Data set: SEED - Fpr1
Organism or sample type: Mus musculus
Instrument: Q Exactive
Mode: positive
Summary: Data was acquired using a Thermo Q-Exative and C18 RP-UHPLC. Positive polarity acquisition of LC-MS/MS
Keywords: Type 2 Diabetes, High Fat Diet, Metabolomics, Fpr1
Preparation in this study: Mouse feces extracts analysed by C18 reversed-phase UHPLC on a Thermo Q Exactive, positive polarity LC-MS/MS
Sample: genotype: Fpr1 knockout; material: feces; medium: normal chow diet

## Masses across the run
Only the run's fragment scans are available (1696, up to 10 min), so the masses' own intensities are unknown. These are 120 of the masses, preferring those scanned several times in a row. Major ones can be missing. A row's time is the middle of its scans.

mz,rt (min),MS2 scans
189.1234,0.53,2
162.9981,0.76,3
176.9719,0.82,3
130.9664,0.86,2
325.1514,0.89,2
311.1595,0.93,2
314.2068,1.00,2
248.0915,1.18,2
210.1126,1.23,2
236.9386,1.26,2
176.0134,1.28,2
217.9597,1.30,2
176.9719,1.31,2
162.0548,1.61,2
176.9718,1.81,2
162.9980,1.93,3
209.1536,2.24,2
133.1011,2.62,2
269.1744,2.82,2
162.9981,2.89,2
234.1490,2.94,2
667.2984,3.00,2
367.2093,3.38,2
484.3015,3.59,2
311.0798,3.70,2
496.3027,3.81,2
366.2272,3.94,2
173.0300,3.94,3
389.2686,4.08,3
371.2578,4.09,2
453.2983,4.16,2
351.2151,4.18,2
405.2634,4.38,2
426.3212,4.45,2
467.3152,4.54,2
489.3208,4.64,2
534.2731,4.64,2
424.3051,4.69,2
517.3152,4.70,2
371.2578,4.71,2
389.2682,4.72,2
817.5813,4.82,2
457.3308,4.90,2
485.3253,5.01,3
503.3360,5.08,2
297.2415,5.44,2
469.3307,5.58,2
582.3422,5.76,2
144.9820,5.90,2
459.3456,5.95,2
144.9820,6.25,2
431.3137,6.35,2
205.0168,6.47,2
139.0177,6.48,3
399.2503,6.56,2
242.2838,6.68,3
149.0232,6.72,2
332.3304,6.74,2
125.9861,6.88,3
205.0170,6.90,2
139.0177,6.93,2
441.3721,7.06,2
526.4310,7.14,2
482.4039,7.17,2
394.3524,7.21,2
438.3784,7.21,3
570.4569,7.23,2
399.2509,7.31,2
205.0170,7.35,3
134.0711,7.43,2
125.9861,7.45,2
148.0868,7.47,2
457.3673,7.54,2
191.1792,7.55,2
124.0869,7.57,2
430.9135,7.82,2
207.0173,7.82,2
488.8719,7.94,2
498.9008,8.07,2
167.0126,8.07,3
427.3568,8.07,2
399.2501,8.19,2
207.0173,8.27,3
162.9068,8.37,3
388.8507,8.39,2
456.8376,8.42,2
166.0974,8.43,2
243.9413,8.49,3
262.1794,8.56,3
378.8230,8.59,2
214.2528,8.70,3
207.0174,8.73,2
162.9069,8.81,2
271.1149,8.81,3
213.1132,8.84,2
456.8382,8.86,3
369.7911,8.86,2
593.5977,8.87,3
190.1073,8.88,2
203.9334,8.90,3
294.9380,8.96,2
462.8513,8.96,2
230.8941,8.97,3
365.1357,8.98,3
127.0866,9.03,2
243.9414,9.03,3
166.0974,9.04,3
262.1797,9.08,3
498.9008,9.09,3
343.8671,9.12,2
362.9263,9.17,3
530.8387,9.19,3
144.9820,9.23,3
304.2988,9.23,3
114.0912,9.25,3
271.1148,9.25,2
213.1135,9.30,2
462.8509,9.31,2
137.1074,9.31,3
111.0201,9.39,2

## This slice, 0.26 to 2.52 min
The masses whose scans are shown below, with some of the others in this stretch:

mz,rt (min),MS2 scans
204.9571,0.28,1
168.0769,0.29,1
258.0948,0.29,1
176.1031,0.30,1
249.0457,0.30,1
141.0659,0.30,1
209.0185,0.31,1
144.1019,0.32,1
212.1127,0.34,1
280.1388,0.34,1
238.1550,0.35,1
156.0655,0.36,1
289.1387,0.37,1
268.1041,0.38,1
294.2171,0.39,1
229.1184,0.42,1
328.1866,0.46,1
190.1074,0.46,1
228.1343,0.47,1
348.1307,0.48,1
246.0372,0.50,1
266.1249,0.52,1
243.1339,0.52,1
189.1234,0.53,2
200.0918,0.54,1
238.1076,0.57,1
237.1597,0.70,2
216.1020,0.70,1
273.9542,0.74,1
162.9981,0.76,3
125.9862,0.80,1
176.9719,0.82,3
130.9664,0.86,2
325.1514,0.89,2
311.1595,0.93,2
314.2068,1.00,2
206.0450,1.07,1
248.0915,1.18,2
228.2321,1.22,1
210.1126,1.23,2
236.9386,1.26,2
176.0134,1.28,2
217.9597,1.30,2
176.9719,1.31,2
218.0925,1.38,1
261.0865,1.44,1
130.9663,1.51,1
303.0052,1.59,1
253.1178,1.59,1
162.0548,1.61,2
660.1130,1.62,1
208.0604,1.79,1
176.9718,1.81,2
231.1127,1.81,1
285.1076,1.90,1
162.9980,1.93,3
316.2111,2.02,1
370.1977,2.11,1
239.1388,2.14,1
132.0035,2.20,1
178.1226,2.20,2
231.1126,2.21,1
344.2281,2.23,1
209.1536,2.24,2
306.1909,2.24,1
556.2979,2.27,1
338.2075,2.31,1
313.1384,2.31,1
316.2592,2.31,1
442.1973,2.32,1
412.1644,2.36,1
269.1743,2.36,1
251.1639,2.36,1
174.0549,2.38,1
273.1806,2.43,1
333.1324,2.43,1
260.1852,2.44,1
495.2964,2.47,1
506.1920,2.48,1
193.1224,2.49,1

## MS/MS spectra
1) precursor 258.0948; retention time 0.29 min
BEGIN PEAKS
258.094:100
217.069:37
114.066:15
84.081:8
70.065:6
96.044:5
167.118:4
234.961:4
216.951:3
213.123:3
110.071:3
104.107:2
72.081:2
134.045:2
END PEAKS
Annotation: C9H17NNaO6+; most likely C9H17NO6 as [M+Na]+. No structure assigned. Likely class: Organooxygen compounds. Another ion of the same compound would help confirm this.
Fragment ions:
- 70.065: C4H8N+
- 72.081: C4H10N+
- 84.081: C5H10N+
- 96.044: C5H6NO+
- 104.107: C5H14NO+
- 134.045: C4H8NO4+
- 217.069: C7H14NaO6+ (C2H3N lost)
- 258.094: C9H17NNaO6+ (precursor)

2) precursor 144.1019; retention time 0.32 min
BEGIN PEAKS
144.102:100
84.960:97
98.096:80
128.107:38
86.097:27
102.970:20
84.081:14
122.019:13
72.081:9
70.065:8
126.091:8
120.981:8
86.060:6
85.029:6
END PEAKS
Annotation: Ion formula C7H14NO2+; adduct and structure open.

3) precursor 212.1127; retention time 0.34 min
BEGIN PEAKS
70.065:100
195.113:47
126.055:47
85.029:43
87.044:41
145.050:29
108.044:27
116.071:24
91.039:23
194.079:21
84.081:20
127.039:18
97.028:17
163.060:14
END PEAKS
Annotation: Ion formula C7H18NO6+; adduct and structure open.
Fragment ions:
- 85.029: C4H5O2+
- 87.044: C4H7O2+
- 91.039: C3H7O3+
- 97.028: C5H5O2+
- 127.039: C6H7O3+
- 145.050: C6H9O4+
- 163.060: C6H11O5+

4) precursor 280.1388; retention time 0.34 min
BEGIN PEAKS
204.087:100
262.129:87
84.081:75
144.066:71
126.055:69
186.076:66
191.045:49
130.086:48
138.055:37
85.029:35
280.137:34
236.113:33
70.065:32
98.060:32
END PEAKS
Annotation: C11H22NO7+; most likely C11H21NO7 as [M+H]+. No structure assigned.
Fragment ions:
- 70.065: C4H8N+
- 84.081: C5H10N+
- 85.029: C4H5O2+
- 98.060: C5H8NO+
- 126.055: C6H8NO2+
- 130.086: C6H12NO2+
- 138.055: C7H8NO2+
- 144.066: C6H10NO3+
- 186.076: C8H12NO4+
- 204.087: C8H14NO5+ (C3H8O2 lost)
- 236.113: C9H18NO6+ (C2H4O lost)
- 262.129: C11H20NO6+ (H2O lost)
- 280.137: C11H22NO7+ (precursor)
Ranked candidates for C11H21NO7 [M+H]+:
- CC(C)C(NC(C=O)C(O)C(O)C(O)CO)C(=O)O (0.12)
- none of these (0.88)

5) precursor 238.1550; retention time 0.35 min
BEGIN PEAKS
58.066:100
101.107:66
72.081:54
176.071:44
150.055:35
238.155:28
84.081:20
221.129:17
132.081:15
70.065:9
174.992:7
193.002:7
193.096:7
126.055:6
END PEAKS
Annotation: Ion formula C12H20N3O2+; adduct and structure open.
Fragment ions:
- 58.066: C3H8N+
- 70.065: C4H8N+
- 72.081: C4H10N+
- 84.081: C5H10N+
- 101.107: C5H13N2+
- 126.055: C6H8NO2+
- 132.081: C9H10N+
- 150.055: C8H8NO2+ (C4H12N2 lost)
- 193.096: C10H13N2O2+ (C2H7N lost)
- 221.129: C12H17N2O2+ (NH3 lost)
- 238.155: C12H20N3O2+ (precursor)

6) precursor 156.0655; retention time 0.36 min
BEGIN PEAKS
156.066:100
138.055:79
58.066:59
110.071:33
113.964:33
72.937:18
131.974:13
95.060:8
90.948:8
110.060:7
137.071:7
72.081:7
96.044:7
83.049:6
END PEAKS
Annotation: Ion formula C7H10NO3+; adduct and structure open.
Fragment ions:
- 58.066: C3H8N+ (C4H2O3 lost)
- 72.081: C4H10N+ (C3O3 lost)
- 83.049: C5H7O+ (C2H3NO2 lost)
- 96.044: C5H6NO+ (C2H4O2 lost)
- 110.060: C6H8NO+ (CH2O2 lost)
- 138.055: C7H8NO2+ (H2O lost)
- 156.066: C7H10NO3+ (precursor)

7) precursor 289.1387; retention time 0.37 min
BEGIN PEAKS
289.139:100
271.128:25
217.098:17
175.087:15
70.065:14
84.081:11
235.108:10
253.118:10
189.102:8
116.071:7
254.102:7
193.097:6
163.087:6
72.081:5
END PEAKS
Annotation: C12H21N2O6+; most likely C12H20N2O6 as [M+H]+. No structure assigned.
Fragment ions:
- 70.065: C4H8N+
- 72.081: C4H10N+
- 84.081: C5H10N+
- 116.071: C5H10NO2+
- 163.087: C9H11N2O+
- 175.087: C10H11N2O+
- 189.102: C11H13N2O+
- 193.097: C10H13N2O2+
- 217.098: C12H13N2O2+
- 235.108: C12H15N2O3+ (3 H2O lost)
- 253.118: C12H17N2O4+ (2 H2O lost)
- 254.102: C12H16NO5+ (H2O + NH3 lost)
- 271.128: C12H19N2O5+ (H2O lost)
- 289.139: C12H21N2O6+ (precursor)
Ranked candidates for C12H20N2O6 [M+H]+:
- 4-[6-(2,3,4-trihydroxybutyl)pyrazin-2-yl]butane-1,2,3-triol, OCC(O)C(O)Cc1cncc(CC(O)C(O)CO)n1 (0.09)
- 4-[5-(2,3,4-trihydroxybutyl)pyrazin-2-yl]butane-1,2,3-triol, OCC(O)C(O)Cc1cnc(CC(O)C(O)CO)cn1 (in silico) (0.08)
- 1-[5-(3,4-dihydroxybutyl)pyrazin-2-yl]butane-1,2,3,4-tetrol, OCC(O)CCc1cnc(C(O)C(O)C(O)CO)cn1 (0.04)
- none of these (0.79)

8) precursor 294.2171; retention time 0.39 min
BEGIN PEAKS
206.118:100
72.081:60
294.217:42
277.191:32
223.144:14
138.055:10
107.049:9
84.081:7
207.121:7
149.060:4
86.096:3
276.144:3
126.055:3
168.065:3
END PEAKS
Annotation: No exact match. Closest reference: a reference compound, NCCCCNCCCNC(=O)C=Cc1ccccc1 ([M+H]+ 276.2070), shifted by +18.0106 (+H2O). That gives C16H28N3O2+. The link is tentative.
Fragment ions:
- 72.081: C4H10N+
- 149.060: C9H9O2+
- 206.118: C12H16NO2+ (C4H12N2 lost)
- 223.144: C12H19N2O2+ (C4H9N lost)
- 277.191: C16H25N2O2+ (NH3 lost)
- 294.217: C16H28N3O2+ (precursor)

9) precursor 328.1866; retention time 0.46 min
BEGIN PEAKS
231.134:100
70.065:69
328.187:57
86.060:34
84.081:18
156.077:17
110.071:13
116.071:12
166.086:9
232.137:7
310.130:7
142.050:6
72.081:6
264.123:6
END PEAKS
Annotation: C15H26N3O5+; most likely C15H25N3O5 as [M+H]+. No structure assigned.
Fragment ions:
- 70.065: C4H8N+
- 72.081: C4H10N+
- 84.081: C5H10N+
- 86.060: C4H8NO+
- 110.071: C5H8N3+
- 116.071: C5H10NO2+
- 142.050: C6H8NO3+
- 156.077: C6H10N3O2+
- 166.086: C9H12NO2+
- 231.134: C10H19N2O4+ (C5H7NO lost)
- 264.123: C14H18NO4+
- 328.187: C15H26N3O5+ (precursor)
Ranked candidates for C15H25N3O5 [M+H]+:
- CC(C)C(NC(=O)C1CC(O)CN1C(=O)C1CCCN1)C(=O)O (in silico) (0.20)
- none of these (0.80)

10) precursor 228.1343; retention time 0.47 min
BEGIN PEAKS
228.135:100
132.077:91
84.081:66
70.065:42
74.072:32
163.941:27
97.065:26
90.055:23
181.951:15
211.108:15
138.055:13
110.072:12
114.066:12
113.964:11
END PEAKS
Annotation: C10H18N3O3+; most likely C10H17N3O3 as [M+H]+. No structure assigned.
Fragment ions:
- 70.065: C4H8N+
- 84.081: C5H10N+
- 90.055: C3H8NO2+
- 97.065: C6H9O+
- 110.072: C5H8N3+
- 114.066: C4H8N3O+
- 132.077: C4H10N3O2+ (C6H8O lost)
- 138.055: C7H8NO2+ (C3H10N2O lost)
- 211.108: C10H15N2O3+ (NH3 lost)
- 228.135: C10H18N3O3+ (precursor)
Ranked candidates for C10H17N3O3 [M+H]+:
- CCCC=CC(=O)NC(=N)N(C)CC(=O)O (in silico) (0.14)
- 5-imino-4-methyl-1-oxa-4,6-diazacyclododecane-2,7-dione, CN1CC(=O)OCCCCCC(=O)NC1=N (0.05)
- none of these (0.81)

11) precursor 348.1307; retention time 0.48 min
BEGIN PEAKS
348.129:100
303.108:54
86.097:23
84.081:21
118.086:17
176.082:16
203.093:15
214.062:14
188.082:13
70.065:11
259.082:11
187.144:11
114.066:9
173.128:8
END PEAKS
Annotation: Low-mass fragments fit 118.086 C5H12NO2+, 114.066 C4H8N3O+, 86.097 C5H12N+, 84.081 C5H10N+, 70.065 C4H8N+. Possible markers: 86.097 (leucine or isoleucine immonium), 84.081 (lysine or pipecolate immonium), 70.065 (proline immonium). Tentative formulas, best first: C15H18N5O5+ 0.09.

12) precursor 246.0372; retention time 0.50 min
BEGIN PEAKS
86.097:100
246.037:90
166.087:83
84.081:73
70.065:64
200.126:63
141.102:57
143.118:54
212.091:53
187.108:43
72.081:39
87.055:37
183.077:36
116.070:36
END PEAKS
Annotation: Ion formula C10H9NNaO5+; adduct and structure open. Another ion of the same compound would help confirm this. Much of the strong signal is not assigned to this ion.

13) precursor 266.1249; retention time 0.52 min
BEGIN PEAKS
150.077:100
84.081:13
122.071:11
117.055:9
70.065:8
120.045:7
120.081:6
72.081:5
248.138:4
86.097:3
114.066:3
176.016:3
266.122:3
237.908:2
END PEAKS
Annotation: C11H16N5O3+; most likely C11H15N5O3 as [M+H]+. No structure assigned.
Fragment ions:
- 70.065: C4H8N+
- 72.081: C4H10N+
- 84.081: C5H10N+
- 117.055: C5H9O3+
- 120.045: C7H6NO+
- 120.081: C8H10N+
- 122.071: C6H8N3+
- 150.077: C6H8N5+
- 266.122: C11H16N5O3+ (precursor)

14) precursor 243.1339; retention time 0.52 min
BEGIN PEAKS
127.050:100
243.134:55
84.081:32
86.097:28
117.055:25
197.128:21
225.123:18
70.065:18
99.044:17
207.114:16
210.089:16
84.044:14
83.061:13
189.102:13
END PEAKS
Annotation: Ion formula C11H19N2O4+; adduct and structure open.
Fragment ions:
- 70.065: C4H8N+
- 83.061: C4H7N2+
- 84.044: C4H6NO+
- 84.081: C5H10N+
- 86.097: C5H12N+
- 99.044: C5H7O2+
- 117.055: C5H9O3+
- 127.050: C5H7N2O2+
- 189.102: C11H13N2O+ (3 H2O lost)
- 197.128: C10H17N2O2+ (CH2O2 lost)
- 210.089: C11H14O4+•
- 225.123: C11H17N2O3+ (H2O lost)
- 243.134: C11H19N2O4+ (precursor)

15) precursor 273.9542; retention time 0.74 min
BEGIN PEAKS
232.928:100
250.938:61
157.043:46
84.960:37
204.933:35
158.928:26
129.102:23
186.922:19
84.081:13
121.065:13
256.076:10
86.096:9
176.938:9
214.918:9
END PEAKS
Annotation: Likely inorganic or metal-containing ion.

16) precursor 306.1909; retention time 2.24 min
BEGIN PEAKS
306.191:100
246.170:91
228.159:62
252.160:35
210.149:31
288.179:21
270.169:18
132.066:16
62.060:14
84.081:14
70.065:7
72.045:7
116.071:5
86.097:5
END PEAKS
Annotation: C14H28NO6+; most likely C14H27NO6 as [M+H]+. No structure assigned.
Fragment ions:
- 62.060: C2H8NO+
- 70.065: C4H8N+
- 72.045: C3H6NO+
- 84.081: C5H10N+
- 86.097: C5H12N+
- 116.071: C5H10NO2+
- 132.066: C5H10NO3+
- 210.149: C12H20NO2+
- 228.159: C12H22NO3+ (C2H6O3 lost)
- 246.170: C12H24NO4+ (C2H4O2 lost)
- 252.160: C14H22NO3+ (3 H2O lost)
- 270.169: C14H24NO4+ (2 H2O lost)
- 306.191: C14H28NO6+ (precursor)

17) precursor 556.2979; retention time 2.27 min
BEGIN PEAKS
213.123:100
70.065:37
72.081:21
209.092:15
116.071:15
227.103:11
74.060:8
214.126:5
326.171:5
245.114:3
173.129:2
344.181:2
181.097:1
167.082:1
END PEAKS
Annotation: C25H42N5O9+; most likely C25H41N5O9 as [M+H]+. No structure assigned.
Fragment ions:
- 70.065: C4H8N+
- 72.081: C4H10N+
- 74.060: C3H8NO+
- 116.071: C5H10NO2+
- 209.092: C10H13N2O3+
- 213.123: C10H17N2O3+
- 227.103: C10H15N2O4+
- 326.171: C15H24N3O5+
Ranked candidates for C25H41N5O9 [M+H]+:
- CC(=O)NC(C(=O)NC(C(=O)NC(C(=O)N1CCCC1C(=O)N1CCCC1C(=O)O)C(C)C)C(C)O)C(C)O (in silico) (0.20)
- none of these (0.80)

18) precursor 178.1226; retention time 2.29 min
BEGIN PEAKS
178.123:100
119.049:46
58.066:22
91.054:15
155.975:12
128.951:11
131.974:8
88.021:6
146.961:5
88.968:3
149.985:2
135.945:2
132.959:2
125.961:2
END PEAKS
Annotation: Ion formula C11H16NO+; adduct and structure open.
Fragment ions:
- 58.066: C3H8N+
- 91.054: C7H7+ (C4H9NO lost)
- 119.049: C8H7O+ (C3H9N lost)
- 178.123: C11H16NO+ (precursor)
Ranked candidates for C11H16NO [M]+:
- (2-formylphenyl)methyl-trimethylazanium, C[N+](C)(C)Cc1ccccc1C=O (0.28)
- trimethyl(phenacyl)azanium, C[N+](C)(C)CC(=O)c1ccccc1 (0.17)
- (3-formylphenyl)methyl-trimethylazanium, C[N+](C)(C)Cc1cccc(C=O)c1 (0.11)
- (4-formylphenyl)methyl-trimethylazanium, C[N+](C)(C)Cc1ccc(C=O)cc1 (0.07)
- none of these (0.37)

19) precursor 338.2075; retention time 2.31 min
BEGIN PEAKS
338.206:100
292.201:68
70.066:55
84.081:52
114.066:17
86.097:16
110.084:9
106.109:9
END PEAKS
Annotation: Best ion formula, uncertain: C17H28N3O4+.
Fragment ions:
- 70.066: C4H8N+
- 84.081: C5H10N+
- 86.097: C5H12N+
- 114.066: C4H8N3O+
- 292.201: C16H26N3O2+ (CH2O2 lost)
- 338.206: C17H28N3O4+ (precursor)

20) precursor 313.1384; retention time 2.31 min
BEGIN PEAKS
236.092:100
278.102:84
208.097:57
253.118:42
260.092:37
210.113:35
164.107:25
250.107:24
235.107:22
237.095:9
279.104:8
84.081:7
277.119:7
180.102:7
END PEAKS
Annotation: Ion formula C14H21N2O6+; adduct and structure open. Likely class: Carboxylic acids and derivatives.
Fragment ions:
- 84.081: C5H10N+
- 164.107: C10H14NO+
- 180.102: C10H14NO2+
- 208.097: C11H14NO3+
- 210.113: C11H16NO3+
- 235.107: C12H15N2O3+ (C2H6O3 lost)
- 236.092: C12H14NO4+ (C2H7NO2 lost)
- 250.107: C13H16NO4+ (CH5NO2 lost)
- 253.118: C12H17N2O4+ (C2H4O2 lost)
- 260.092: C14H14NO4+ (2 H2O + NH3 lost)
- 277.119: C14H17N2O4+ (2 H2O lost)
- 278.102: C14H16NO5+ (H2O + NH3 lost)

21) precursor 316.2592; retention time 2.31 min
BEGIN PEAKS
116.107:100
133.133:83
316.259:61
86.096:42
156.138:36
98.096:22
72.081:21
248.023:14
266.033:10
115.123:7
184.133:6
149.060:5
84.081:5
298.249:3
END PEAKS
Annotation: C16H34N3O3+; most likely C16H33N3O3 as [M+H]+. No structure assigned.
Fragment ions:
- 72.081: C4H10N+
- 84.081: C5H10N+
- 86.096: C5H12N+
- 98.096: C6H12N+
- 115.123: C6H15N2+
- 116.107: C6H14NO+
- 133.133: C6H17N2O+
- 149.060: C9H9O2+
- 156.138: C9H18NO+
- 184.133: C10H18NO2+
- 316.259: C16H34N3O3+ (precursor)

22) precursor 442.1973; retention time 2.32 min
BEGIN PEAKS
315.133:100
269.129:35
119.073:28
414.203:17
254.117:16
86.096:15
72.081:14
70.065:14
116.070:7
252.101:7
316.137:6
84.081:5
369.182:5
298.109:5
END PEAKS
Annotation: C23H28N3O6+; most likely C23H27N3O6 as [M+H]+. No structure assigned. Likely class: Carboxylic acids and derivatives.
Fragment ions:
- 70.065: C4H8N+
- 72.081: C4H10N+
- 84.081: C5H10N+
- 86.096: C5H12N+
- 116.070: C5H10NO2+
- 119.073: C8H9N+•
- 252.101: C16H14NO2+
- 254.117: C16H16NO2+
- 269.129: C16H17N2O2+
- 298.109: C17H16NO4+
- 315.133: C17H19N2O4+
- 369.182: C21H25N2O4+ (C2H3NO2 lost)
- 414.203: C22H28N3O5+ (CO lost)
Ranked candidates for C23H27N3O6 [M+H]+:
- CC(C)C1NC(=O)C(N)Cc2ccc(O)c(c2)Oc2ccc(cc2)CC(C(=O)O)NC1=O (in silico) (0.17)
- none of these (0.83)

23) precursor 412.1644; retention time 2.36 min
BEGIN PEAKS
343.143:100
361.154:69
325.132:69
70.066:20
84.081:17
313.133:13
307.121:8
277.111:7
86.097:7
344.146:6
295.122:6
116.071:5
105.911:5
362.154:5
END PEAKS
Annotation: Low-mass fragments fit 86.097 C5H12N+, 84.081 C5H10N+, 70.066 C4H8N+. Possible markers: 84.081 (lysine or pipecolate immonium), 70.066 (proline immonium). Tentative formulas, best first: C16H30NO9S+ 0.14.

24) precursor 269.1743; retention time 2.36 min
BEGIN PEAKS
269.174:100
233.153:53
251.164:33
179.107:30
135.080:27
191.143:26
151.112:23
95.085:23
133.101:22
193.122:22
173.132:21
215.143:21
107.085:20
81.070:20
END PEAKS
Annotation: C15H25O4+; most likely C15H24O4 as [M+H]+. No structure assigned.
Fragment ions:
- 81.070: C6H9+
- 95.085: C7H11+
- 107.085: C8H11+
- 133.101: C10H13+
- 135.080: C9H11O+
- 151.112: C10H15O+
- 173.132: C13H17+
- 179.107: C11H15O2+ (C4H10O2 lost)
- 191.143: C13H19O+ (C2H6O3 lost)
- 193.122: C12H17O2+ (C3H8O2 lost)
- 215.143: C15H19O+ (3 H2O lost)
- 233.153: C15H21O2+ (2 H2O lost)
- 251.164: C15H23O3+ (H2O lost)
- 269.174: C15H25O4+ (precursor)
Ranked candidates for C15H24O4 [M+H]+:
- Deoxydihydro-artemisinin, CC1CCC2C(C)C(O)OC3OC4(C)CCC1C32O4 (0.10)
- CC1CCC2C(C)COC3OC4(C)CCC1C32OO4 (0.03)
- none of these (0.87)

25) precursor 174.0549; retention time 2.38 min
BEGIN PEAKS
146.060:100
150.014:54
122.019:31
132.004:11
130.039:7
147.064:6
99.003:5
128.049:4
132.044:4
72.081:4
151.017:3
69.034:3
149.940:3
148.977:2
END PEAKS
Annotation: C10H8NO2+; most likely C10H7NO2 as [M+H]+. No structure assigned.
Fragment ions:
- 128.049: C9H6N+ (CH2O2 lost)
- 132.044: C8H6NO+ (C2H2O lost)
- 146.060: C9H8NO+ (CO lost)
Ranked candidates for C10H7NO2 [M+H]+:
- 2-quinolinecarboxylic acid, O=C(O)c1ccc2ccccc2n1 (0.37)
- none of these (0.63)

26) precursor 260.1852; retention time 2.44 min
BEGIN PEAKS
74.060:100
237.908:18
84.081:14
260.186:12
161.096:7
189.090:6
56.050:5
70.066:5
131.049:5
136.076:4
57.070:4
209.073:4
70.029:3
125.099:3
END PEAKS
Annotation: Ion formula C13H26NO4+; adduct and structure open.
Fragment ions:
- 56.050: C3H6N+
- 70.066: C4H8N+
- 74.060: C3H8NO+
- 84.081: C5H10N+
- 131.049: C9H7O+
- 136.076: C8H10NO+
- 161.096: C11H13O+
- 260.186: C13H26NO4+ (precursor)

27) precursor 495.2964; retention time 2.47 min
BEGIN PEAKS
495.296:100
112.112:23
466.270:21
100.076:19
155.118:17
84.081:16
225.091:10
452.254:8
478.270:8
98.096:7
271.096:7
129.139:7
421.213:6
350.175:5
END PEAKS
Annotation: C28H39N4O4+; most likely C28H38N4O4 as [M+H]+. No structure assigned.
Fragment ions:
- 84.081: C5H10N+
- 98.096: C6H12N+
- 100.076: C5H10NO+
- 112.112: C7H14N+
- 129.139: C7H17N2+
- 155.118: C8H15N2O+
- 225.091: C15H13O2+
- 271.096: C16H15O4+
- 350.175: C22H24NO3+
- 421.213: C25H29N2O4+ (C3H10N2 lost)
- 452.254: C26H34N3O4+ (C2H5N lost)
- 466.270: C27H36N3O4+ (CH3N lost)
- 478.270: C28H36N3O4+ (NH3 lost)
- 495.296: C28H39N4O4+ (precursor)
Ranked candidates for C28H38N4O4 [M+H]+:
- O=C1CC2NCCCNCCCCN(CCCN1)C(=O)CCc1ccc(O)c(c1)Oc1ccc2cc1 (in silico) (0.18)
- none of these (0.82)

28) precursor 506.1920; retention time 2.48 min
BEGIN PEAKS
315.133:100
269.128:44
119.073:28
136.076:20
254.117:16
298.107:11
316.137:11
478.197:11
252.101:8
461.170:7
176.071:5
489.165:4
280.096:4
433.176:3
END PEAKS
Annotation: C27H28N3O7+; most likely C27H27N3O7 as [M+H]+. No structure assigned.
Fragment ions:
- 119.073: C8H9N+•
- 136.076: C8H10NO+
- 176.071: C10H10NO2+
- 252.101: C16H14NO2+
- 254.117: C16H16NO2+
- 269.128: C16H17N2O2+
- 298.107: C17H16NO4+
- 315.133: C17H19N2O4+
- 461.170: C26H25N2O6+ (CH3NO lost)
- 478.197: C26H28N3O6+ (CO lost)
- 489.165: C27H25N2O7+ (NH3 lost)
Ranked candidates for C27H27N3O7 [M+H]+:
- NC1Cc2ccc(O)c(c2)Oc2ccc(cc2)CC(C(=O)O)NC(=O)C(Cc2ccc(O)cc2)NC1=O (in silico) (0.14)
- NC1Cc2ccc(cc2)Oc2cc(ccc2O)CC(C(=O)O)N=C(O)C(Cc2ccc(O)cc2)N=C1O (in silico) (0.03)
- none of these (0.83)

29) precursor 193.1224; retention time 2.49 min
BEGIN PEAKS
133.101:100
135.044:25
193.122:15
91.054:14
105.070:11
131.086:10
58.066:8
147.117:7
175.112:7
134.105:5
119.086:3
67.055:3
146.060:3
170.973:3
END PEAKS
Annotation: Ion formula C12H17O2+; adduct and structure open.
Fragment ions:
- 91.054: C7H7+
- 105.070: C8H9+ (C4H8O2 lost)
- 131.086: C10H11+ (C2H6O2 lost)
- 133.101: C10H13+ (C2H4O2 lost)
- 135.044: C8H7O2+ (C4H10 lost)
- 147.117: C11H15+ (CH2O2 lost)
- 175.112: C12H15O+ (H2O lost)
- 193.122: C12H17O2+ (precursor)
Ranked candidates for C12H16O2 [M+H]+:
- CC(=O)OC1CC2CC1C1CC=CC21 (0.22)
- C=C(C)C1C=CC2(C)OC(=O)CC2C1 (0.06)
- none of these (0.72)

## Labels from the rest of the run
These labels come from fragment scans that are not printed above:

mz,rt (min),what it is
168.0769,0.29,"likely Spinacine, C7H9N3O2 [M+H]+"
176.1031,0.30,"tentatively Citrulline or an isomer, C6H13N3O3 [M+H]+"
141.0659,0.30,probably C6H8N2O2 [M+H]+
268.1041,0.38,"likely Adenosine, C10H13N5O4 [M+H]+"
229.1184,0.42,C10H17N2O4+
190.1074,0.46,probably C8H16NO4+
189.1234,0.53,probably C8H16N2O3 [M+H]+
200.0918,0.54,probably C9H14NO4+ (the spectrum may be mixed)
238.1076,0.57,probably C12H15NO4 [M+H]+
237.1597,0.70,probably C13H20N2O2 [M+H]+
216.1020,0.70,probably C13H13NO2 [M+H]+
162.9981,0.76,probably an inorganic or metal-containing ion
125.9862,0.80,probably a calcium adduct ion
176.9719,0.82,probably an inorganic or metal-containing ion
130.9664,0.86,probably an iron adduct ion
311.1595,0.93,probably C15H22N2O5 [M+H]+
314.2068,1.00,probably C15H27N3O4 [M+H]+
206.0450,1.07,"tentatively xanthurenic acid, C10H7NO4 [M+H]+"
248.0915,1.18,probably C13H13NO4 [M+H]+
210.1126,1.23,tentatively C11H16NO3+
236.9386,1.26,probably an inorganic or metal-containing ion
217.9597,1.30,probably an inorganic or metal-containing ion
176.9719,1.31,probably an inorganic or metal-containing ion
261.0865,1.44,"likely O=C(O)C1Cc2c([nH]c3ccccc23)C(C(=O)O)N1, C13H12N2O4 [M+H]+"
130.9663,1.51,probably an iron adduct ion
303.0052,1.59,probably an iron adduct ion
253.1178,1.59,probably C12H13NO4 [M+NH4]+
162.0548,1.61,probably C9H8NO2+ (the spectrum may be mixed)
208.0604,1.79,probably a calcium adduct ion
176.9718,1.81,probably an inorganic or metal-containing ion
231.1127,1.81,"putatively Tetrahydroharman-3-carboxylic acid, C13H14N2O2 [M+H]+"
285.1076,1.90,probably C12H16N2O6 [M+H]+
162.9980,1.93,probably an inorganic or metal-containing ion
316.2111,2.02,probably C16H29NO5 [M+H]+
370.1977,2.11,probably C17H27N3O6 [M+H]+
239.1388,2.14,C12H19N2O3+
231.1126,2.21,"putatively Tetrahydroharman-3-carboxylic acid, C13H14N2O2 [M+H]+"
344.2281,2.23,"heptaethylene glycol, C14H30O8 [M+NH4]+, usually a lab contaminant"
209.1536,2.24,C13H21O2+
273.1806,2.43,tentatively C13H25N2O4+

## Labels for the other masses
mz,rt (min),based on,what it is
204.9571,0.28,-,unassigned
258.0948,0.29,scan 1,probably C9H17NO6 [M+Na]+
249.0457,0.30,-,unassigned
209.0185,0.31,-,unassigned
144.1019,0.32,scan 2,probably C7H14NO2+
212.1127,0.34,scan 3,C7H18NO6+
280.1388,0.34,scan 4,probably C11H21NO7 [M+H]+
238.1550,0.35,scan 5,C12H20N3O2+
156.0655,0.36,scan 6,C7H10NO3+
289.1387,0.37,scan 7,probably C12H20N2O6 [M+H]+
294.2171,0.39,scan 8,C16H28N3O2+
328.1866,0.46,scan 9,probably C15H25N3O5 [M+H]+
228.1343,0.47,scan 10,probably C10H17N3O3 [M+H]+
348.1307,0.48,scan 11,unassigned
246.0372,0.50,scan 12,probably C10H9NNaO5+ (the spectrum may be mixed)
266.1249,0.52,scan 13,probably C11H15N5O3 [M+H]+
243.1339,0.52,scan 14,C11H19N2O4+
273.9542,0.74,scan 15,probably an inorganic or metal-containing ion
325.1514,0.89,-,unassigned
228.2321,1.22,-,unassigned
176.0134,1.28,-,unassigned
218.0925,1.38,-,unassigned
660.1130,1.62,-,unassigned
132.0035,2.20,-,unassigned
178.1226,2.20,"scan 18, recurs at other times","C11H16NO+ (perhaps background, or a peak's tail)"
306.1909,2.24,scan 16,probably C14H27NO6 [M+H]+
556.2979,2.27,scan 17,probably C25H41N5O9 [M+H]+
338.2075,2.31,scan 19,tentatively C17H28N3O4+
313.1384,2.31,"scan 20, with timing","C14H21N2O6+, though it may just be [M+2Na-H]+ of the molecule that gives 269.1743 (C15H24O4)"
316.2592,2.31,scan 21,probably C16H33N3O3 [M+H]+
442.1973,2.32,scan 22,probably C23H27N3O6 [M+H]+
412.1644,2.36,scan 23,unassigned
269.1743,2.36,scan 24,probably C15H24O4 [M+H]+
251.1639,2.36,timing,probably [M+H-H2O]+ of the molecule that gives 269.1743 (C15H24O4)
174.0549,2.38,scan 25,probably C10H7NO2 [M+H]+
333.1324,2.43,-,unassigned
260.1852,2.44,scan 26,C13H26NO4+
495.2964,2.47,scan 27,probably C28H38N4O4 [M+H]+
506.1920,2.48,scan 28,probably C27H27N3O7 [M+H]+
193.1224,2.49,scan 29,C12H17O2+

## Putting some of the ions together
- At 2.36 min, 2 masses probably come from one molecule, C15H24O4: 269.1743 [M+H]+ and 251.1639 [M+H-H2O]+.